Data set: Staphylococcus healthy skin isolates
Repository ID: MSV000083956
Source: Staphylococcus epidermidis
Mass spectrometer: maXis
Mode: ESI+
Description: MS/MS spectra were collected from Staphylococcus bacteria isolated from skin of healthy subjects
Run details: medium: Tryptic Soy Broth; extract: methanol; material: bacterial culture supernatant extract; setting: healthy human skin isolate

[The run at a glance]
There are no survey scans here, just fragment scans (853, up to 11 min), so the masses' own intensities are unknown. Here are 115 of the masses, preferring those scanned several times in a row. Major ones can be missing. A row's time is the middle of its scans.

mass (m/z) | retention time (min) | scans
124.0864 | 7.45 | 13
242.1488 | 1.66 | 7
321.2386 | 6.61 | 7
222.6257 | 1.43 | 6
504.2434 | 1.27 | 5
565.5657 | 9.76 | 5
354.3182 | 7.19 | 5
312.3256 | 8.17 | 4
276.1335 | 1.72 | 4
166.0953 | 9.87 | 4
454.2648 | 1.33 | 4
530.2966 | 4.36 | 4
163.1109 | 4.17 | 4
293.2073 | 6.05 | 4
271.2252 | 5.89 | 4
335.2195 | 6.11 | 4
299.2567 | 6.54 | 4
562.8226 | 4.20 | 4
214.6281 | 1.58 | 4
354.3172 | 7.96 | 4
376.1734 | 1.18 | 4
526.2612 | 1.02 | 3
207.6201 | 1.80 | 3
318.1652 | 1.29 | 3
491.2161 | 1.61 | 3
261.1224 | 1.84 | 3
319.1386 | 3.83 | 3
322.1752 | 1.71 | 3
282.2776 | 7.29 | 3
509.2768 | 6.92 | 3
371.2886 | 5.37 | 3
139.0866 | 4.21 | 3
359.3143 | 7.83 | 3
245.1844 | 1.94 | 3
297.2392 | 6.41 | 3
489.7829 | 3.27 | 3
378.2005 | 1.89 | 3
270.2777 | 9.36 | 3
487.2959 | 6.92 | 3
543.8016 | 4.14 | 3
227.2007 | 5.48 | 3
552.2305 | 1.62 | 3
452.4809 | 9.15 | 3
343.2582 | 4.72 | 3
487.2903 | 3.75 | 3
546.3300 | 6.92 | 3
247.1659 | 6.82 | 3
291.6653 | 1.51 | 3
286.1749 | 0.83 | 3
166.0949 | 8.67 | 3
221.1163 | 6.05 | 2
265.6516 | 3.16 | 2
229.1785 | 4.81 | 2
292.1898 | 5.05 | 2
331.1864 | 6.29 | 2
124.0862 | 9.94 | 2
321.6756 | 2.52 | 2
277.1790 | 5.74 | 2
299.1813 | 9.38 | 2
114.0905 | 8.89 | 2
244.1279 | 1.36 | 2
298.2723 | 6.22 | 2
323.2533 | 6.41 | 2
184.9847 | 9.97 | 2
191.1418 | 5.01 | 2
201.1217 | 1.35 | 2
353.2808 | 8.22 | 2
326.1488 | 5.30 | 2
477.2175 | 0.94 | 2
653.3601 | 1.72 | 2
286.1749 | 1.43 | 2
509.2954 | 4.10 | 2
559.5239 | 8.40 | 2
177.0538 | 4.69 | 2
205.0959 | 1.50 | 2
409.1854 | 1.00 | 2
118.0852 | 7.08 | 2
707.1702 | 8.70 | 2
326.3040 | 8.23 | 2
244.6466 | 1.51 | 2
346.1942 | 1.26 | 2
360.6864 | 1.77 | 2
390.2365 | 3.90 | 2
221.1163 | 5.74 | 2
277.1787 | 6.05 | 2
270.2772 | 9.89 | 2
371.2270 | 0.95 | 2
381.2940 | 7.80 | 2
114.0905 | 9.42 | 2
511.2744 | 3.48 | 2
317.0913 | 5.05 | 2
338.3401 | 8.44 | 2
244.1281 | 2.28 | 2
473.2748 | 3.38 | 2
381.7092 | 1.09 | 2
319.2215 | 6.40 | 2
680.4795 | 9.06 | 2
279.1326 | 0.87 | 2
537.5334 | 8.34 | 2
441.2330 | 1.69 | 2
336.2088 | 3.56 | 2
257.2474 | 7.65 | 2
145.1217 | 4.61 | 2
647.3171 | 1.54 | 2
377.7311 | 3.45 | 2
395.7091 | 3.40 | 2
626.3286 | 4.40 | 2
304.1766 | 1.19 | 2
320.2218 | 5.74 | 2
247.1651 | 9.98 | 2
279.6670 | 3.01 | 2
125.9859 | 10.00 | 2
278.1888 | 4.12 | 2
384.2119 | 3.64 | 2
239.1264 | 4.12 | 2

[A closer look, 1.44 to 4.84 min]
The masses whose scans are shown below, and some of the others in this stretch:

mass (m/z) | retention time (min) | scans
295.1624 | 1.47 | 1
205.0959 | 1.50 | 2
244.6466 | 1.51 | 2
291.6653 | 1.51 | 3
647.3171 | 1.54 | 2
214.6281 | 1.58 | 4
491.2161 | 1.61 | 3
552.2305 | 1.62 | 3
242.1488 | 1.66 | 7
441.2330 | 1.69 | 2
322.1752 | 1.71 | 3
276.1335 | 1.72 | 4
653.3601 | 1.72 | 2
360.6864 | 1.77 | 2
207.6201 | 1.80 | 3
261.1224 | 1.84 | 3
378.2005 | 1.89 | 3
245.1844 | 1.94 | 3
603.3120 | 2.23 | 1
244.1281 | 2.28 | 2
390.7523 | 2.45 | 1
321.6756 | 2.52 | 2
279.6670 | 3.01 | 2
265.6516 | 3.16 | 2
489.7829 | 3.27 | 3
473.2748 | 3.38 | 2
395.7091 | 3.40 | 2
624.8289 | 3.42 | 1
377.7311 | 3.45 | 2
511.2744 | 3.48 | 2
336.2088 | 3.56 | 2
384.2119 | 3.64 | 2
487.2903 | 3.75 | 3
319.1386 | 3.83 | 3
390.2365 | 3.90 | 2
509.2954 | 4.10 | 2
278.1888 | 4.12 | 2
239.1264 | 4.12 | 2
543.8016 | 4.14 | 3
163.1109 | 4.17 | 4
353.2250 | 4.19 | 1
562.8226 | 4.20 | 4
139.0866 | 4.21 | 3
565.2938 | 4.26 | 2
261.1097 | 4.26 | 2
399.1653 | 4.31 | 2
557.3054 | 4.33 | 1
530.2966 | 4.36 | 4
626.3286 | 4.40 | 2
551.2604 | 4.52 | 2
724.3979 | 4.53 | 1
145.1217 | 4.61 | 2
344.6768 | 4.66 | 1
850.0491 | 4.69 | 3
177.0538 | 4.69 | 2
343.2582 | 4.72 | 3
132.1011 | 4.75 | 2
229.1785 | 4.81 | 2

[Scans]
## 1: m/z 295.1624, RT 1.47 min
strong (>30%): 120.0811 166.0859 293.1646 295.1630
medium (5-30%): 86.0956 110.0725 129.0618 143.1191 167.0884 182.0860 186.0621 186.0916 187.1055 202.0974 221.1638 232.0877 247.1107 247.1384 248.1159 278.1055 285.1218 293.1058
Ion formula probably C15H23N2O4+. A better scan would help confirm this. Estimated probability 0.59.
Peak formulas, by exact mass:
- 295.1630: C15H23N2O4+ (precursor)
- 221.1638: C13H21N2O+ (C2H2O3 lost)
- 187.1055: C8H15N2O3+ (C7H8O lost)
- 186.0916: C12H12NO+
- 166.0859: C9H12NO2+ (C6H11NO2 lost)
- 143.1191: C7H15N2O+ (C8H8O3 lost)
- 120.0811: C8H10N+ (C7H13NO4 lost)
- 86.0956: C5H12N+

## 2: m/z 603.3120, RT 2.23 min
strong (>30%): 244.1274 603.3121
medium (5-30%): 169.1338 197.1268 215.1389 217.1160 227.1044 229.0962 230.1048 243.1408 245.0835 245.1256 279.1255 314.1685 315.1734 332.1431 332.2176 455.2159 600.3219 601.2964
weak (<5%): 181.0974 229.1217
[M+H]+ of C29H42N6O8; probably CC(C)C(N)C(=O)N1CCCC1C(=O)NC(Cc1ccc(O)cc1)C(=O)N1CCCC1C(=O)NC(CCC(N)=O)C(=O)O or a near isomer. Estimated probability 0.73. Class: Polypeptides. A better scan would help confirm this.
Peak formulas, by exact mass:
- 603.3121: C29H43N6O8+ (precursor)
- 332.2176: C15H30N3O5+
- 332.1431: C13H22N3O7+
- 230.1048: C11H12N5O+
- 229.0962: C13H13N2O2+
- 215.1389: C10H19N2O3+
- 181.0974: C9H13N2O2+
- 169.1338: C9H17N2O+

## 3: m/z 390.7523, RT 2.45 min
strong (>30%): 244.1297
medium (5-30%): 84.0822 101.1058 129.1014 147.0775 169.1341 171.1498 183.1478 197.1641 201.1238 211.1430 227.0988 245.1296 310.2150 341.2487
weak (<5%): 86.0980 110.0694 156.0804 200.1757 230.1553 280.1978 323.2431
Fragments with one fitting formula: 101.1058 C5H13N2+, 84.0822 C5H10N+.

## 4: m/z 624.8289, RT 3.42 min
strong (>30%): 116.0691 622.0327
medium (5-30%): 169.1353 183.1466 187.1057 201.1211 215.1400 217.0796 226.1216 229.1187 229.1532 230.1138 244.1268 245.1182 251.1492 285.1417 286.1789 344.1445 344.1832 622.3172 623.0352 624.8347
Fragments with one fitting formula: 169.1353 C9H17N2O+, 116.0691 C5H10NO2+.

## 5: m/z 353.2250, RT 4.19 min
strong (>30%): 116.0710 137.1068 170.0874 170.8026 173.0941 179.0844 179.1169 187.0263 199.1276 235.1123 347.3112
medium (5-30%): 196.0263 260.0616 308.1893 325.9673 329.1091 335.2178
Losses from the precursor: H2O to 335.2178. Fragments with one fitting formula: 116.0710 C5H10NO2+. Ranked ion formulas (unconfirmed): C19H33N2O2S+ 0.41.

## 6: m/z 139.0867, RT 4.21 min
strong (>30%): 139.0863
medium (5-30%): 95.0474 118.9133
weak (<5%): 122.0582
Likely formula C7H10N2O ([M+H]+, ion C7H11N2O+). Estimated probability 0.82.
Peak formulas, by exact mass:
- 139.0863: C7H11N2O+ (precursor)
- 122.0582: C7H8NO+ (NH3 lost)
- 95.0474: C6H7O+ (CH4N2 lost)
Possible structures for C7H10N2O [M+H]+ (probability):
- 3-(hydrazinylmethyl)phenol, NNCc1cccc(O)c1: 0.14
- (4-methoxyphenyl)hydrazine, COc1ccc(NN)cc1: 0.05
- 2,3,3a,4-tetrahydro-1,3-benzoxazol-2-amine, NC1NC2CC=CC=C2O1: 0.03
- something else: 0.78

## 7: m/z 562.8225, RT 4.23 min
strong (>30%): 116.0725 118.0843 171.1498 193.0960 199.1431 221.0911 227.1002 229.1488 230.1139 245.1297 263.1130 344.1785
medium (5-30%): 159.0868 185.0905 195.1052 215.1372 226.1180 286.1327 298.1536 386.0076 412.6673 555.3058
Fragments with one fitting formula: 118.0843 C5H12NO2+.

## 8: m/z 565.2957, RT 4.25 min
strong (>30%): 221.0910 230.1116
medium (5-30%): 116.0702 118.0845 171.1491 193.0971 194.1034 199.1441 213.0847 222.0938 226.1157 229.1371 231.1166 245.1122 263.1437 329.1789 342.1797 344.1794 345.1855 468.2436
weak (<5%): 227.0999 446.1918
Fragments with one fitting formula: 118.0845 C5H12NO2+, 116.0702 C5H10NO2+.

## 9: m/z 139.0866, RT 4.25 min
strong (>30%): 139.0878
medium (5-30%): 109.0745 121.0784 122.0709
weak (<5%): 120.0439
The ion is C7H11N2O+. A better scan would help confirm this.

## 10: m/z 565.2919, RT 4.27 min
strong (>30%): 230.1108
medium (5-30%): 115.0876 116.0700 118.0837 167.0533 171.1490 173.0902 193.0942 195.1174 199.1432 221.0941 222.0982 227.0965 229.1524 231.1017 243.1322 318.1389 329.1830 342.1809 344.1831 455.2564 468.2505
Fragments with one fitting formula: 116.0700 C5H10NO2+, 115.0876 C5H11N2O+.

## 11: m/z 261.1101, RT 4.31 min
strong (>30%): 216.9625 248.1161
Ion formula probably C15H17O4+. A better scan would help confirm this.

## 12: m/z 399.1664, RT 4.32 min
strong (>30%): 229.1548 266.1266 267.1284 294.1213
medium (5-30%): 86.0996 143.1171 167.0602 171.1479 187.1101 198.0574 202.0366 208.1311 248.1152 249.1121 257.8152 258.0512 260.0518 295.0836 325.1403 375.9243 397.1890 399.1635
Likely formula C20H22N4O5 ([M+H]+, ion C20H23N4O5+). A better scan would help confirm this. Estimated probability 0.90.
Peak formulas, by exact mass:
- 399.1635: C20H23N4O5+ (precursor)
- 295.0836: C15H11N4O3+ (C5H12O2 lost)
- 294.1213: C17H16N3O2+ (C3H7NO3 lost)
- 266.1266: C16H16N3O+ (C4H7NO4 lost)
- 258.0512: C12H8N3O4+ (C8H15NO lost)
- 167.0602: C11H7N2+
- 143.1171: C7H15N2O+
Possible structures for C20H22N4O5 [M+H]+ (probability):
- CC(C)C(NC(=O)c1cc2c(cn1)[nH]c1ccccc12)C(=O)NC(CO)C(=O)O (in silico): 0.18
- something else: 0.82

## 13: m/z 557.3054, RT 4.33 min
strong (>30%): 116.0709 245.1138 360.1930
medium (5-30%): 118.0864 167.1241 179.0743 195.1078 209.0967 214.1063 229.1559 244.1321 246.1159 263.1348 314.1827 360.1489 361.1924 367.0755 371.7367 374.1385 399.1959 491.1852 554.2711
Fragments with one fitting formula: 118.0864 C5H12NO2+, 116.0709 C5H10NO2+.

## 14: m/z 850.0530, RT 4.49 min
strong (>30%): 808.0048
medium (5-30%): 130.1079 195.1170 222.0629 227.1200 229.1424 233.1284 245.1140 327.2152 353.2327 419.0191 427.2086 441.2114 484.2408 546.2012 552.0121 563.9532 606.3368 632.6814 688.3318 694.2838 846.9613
Losses from the precursor: C3H6 to 808.0048.

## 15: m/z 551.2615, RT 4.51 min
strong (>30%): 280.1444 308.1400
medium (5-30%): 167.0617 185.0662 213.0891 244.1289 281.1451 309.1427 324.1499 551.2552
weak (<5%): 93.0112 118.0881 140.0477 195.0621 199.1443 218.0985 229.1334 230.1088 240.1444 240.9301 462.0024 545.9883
Likely formula C28H34N6O6 ([M+H]+, ion C28H35N6O6+). Estimated probability 0.88. Class: Carboxylic acids and derivatives. A better scan would help confirm this.
Peak formulas, by exact mass:
- 551.2552: C28H35N6O6+ (precursor)
- 324.1499: C22H18N3+
- 280.1444: C17H18N3O+
- 244.1289: C10H18N3O4+
- 199.1443: C10H19N2O2+
- 185.0662: C6H9N4O3+
- 167.0617: C11H7N2+
- 140.0477: C10H6N+

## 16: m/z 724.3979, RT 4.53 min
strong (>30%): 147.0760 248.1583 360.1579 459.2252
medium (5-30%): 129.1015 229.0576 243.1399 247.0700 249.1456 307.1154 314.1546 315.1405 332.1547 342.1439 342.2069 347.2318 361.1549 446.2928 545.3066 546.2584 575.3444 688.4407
Unassigned.

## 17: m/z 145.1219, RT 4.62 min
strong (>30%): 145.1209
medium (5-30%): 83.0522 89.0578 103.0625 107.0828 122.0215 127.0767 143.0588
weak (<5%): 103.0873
Likely formula C8H16O2 ([M+H]+, ion C8H17O2+).

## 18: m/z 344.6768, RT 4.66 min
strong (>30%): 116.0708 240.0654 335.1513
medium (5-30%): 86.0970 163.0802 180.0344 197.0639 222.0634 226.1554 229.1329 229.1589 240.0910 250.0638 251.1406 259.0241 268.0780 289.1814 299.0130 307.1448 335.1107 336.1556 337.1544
Fragments with one fitting formula: 116.0708 C5H10NO2+, 86.0970 C5H12N+. Possible markers: 86.0970 (leucine or isoleucine immonium).

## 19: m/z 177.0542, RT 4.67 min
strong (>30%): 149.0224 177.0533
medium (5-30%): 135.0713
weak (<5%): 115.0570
Ion formula probably C10H9O3+. Estimated probability 0.64.
Peak formulas, by exact mass:
- 177.0533: C10H9O3+ (precursor)
- 149.0224: C8H5O3+ (C2H4 lost)
Possible structures for C10H10O4 [M+H-H2O]+ (probability):
- Monoethyl phthalate, CCOC(=O)c1ccccc1C(=O)O: 0.28
- something else: 0.72

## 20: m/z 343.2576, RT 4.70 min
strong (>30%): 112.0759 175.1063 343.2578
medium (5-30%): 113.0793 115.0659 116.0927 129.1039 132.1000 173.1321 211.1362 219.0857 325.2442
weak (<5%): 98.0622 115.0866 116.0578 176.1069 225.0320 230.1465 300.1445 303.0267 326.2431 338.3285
Ion formula probably C18H35N2O4+. A better scan would help confirm this. Estimated probability 0.66.
Peak formulas, by exact mass:
- 343.2578: C18H35N2O4+ (precursor)
- 325.2442: C18H33N2O3+ (H2O lost)
- 175.1063: C7H15N2O3+ (C11H20O lost)
- 173.1321: C13H17+
- 132.1000: C6H14NO2+
- 129.1039: C6H13N2O+
- 115.0866: C5H11N2O+
- 112.0759: C6H10NO+

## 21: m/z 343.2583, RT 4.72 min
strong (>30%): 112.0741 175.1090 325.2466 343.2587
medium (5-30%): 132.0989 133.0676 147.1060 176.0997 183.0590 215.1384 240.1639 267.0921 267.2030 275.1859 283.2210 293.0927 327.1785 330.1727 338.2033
Ion formula probably C18H35N2O4+. A better scan would help confirm this. Estimated probability 0.71.
Peak formulas, by exact mass:
- 343.2587: C18H35N2O4+ (precursor)
- 325.2466: C18H33N2O3+ (H2O lost)
- 215.1384: C10H19N2O3+ (C8H16O lost)
- 175.1090: C7H15N2O3+ (C11H20O lost)
- 112.0741: C6H10NO+

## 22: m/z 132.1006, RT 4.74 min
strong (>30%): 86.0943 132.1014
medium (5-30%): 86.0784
The ion is C6H14NO2+. A better scan would help confirm this.

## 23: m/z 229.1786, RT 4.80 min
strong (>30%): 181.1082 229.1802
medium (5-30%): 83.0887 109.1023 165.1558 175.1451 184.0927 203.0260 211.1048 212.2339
Ion formula probably C13H25O3+. A better scan would help confirm this.

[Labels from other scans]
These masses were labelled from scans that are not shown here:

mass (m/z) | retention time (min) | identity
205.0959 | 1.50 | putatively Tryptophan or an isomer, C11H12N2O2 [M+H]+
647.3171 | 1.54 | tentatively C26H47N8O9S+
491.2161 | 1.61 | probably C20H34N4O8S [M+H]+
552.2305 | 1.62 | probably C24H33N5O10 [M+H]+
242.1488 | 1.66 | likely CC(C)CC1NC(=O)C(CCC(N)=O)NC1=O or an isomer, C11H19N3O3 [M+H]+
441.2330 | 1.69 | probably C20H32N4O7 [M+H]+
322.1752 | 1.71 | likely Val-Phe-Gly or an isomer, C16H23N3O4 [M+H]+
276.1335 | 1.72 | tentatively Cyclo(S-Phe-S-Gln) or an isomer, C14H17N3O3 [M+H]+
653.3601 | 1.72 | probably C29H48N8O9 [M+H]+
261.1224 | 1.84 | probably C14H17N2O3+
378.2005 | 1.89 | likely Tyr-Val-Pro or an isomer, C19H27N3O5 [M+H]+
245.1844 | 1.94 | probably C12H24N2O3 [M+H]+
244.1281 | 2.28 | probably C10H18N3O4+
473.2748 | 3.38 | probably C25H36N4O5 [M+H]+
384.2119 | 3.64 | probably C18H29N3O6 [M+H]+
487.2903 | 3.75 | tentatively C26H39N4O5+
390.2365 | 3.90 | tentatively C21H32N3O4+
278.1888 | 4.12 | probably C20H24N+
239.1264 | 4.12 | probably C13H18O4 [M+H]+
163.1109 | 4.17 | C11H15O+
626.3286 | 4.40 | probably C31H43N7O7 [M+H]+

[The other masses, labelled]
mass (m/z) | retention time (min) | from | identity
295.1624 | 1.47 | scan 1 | tentatively C15H23N2O4+
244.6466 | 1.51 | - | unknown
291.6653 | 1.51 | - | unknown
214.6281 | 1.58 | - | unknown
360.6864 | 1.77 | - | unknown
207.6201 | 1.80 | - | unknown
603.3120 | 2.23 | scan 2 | likely CC(C)C(N)C(=O)N1CCCC1C(=O)NC(Cc1ccc(O)cc1)C(=O)N1CCCC1C(=O)NC(CCC(N)=O)C(=O)O or an isomer, C29H42N6O8 [M+H]+
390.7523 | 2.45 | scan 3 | unknown
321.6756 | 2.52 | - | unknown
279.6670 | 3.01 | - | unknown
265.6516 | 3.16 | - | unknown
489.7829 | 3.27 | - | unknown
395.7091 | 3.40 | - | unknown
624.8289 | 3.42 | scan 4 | unknown
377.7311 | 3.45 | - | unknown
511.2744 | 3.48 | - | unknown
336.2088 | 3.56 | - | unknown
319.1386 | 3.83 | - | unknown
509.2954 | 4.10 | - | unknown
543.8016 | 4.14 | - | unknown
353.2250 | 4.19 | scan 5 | unknown
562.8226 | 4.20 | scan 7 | unknown
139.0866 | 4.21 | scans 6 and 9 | probably C7H10N2O [M+H]+
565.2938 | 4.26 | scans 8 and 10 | unknown
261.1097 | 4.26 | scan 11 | tentatively C15H17O4+
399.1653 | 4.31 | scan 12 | probably C20H22N4O5 [M+H]+
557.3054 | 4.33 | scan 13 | unknown
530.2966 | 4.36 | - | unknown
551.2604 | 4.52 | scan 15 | probably C28H34N6O6 [M+H]+
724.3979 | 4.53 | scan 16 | unknown
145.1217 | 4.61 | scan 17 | probably C8H16O2 [M+H]+
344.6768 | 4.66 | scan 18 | unknown
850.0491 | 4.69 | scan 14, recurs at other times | unknown (perhaps background, or a peak's tail)
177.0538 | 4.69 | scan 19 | tentatively C10H9O3+
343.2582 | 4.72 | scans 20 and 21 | tentatively C18H35N2O4+
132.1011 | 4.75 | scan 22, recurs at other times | probably C6H14NO2+ (perhaps background, or a peak's tail)
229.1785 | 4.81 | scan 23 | tentatively C13H25O3+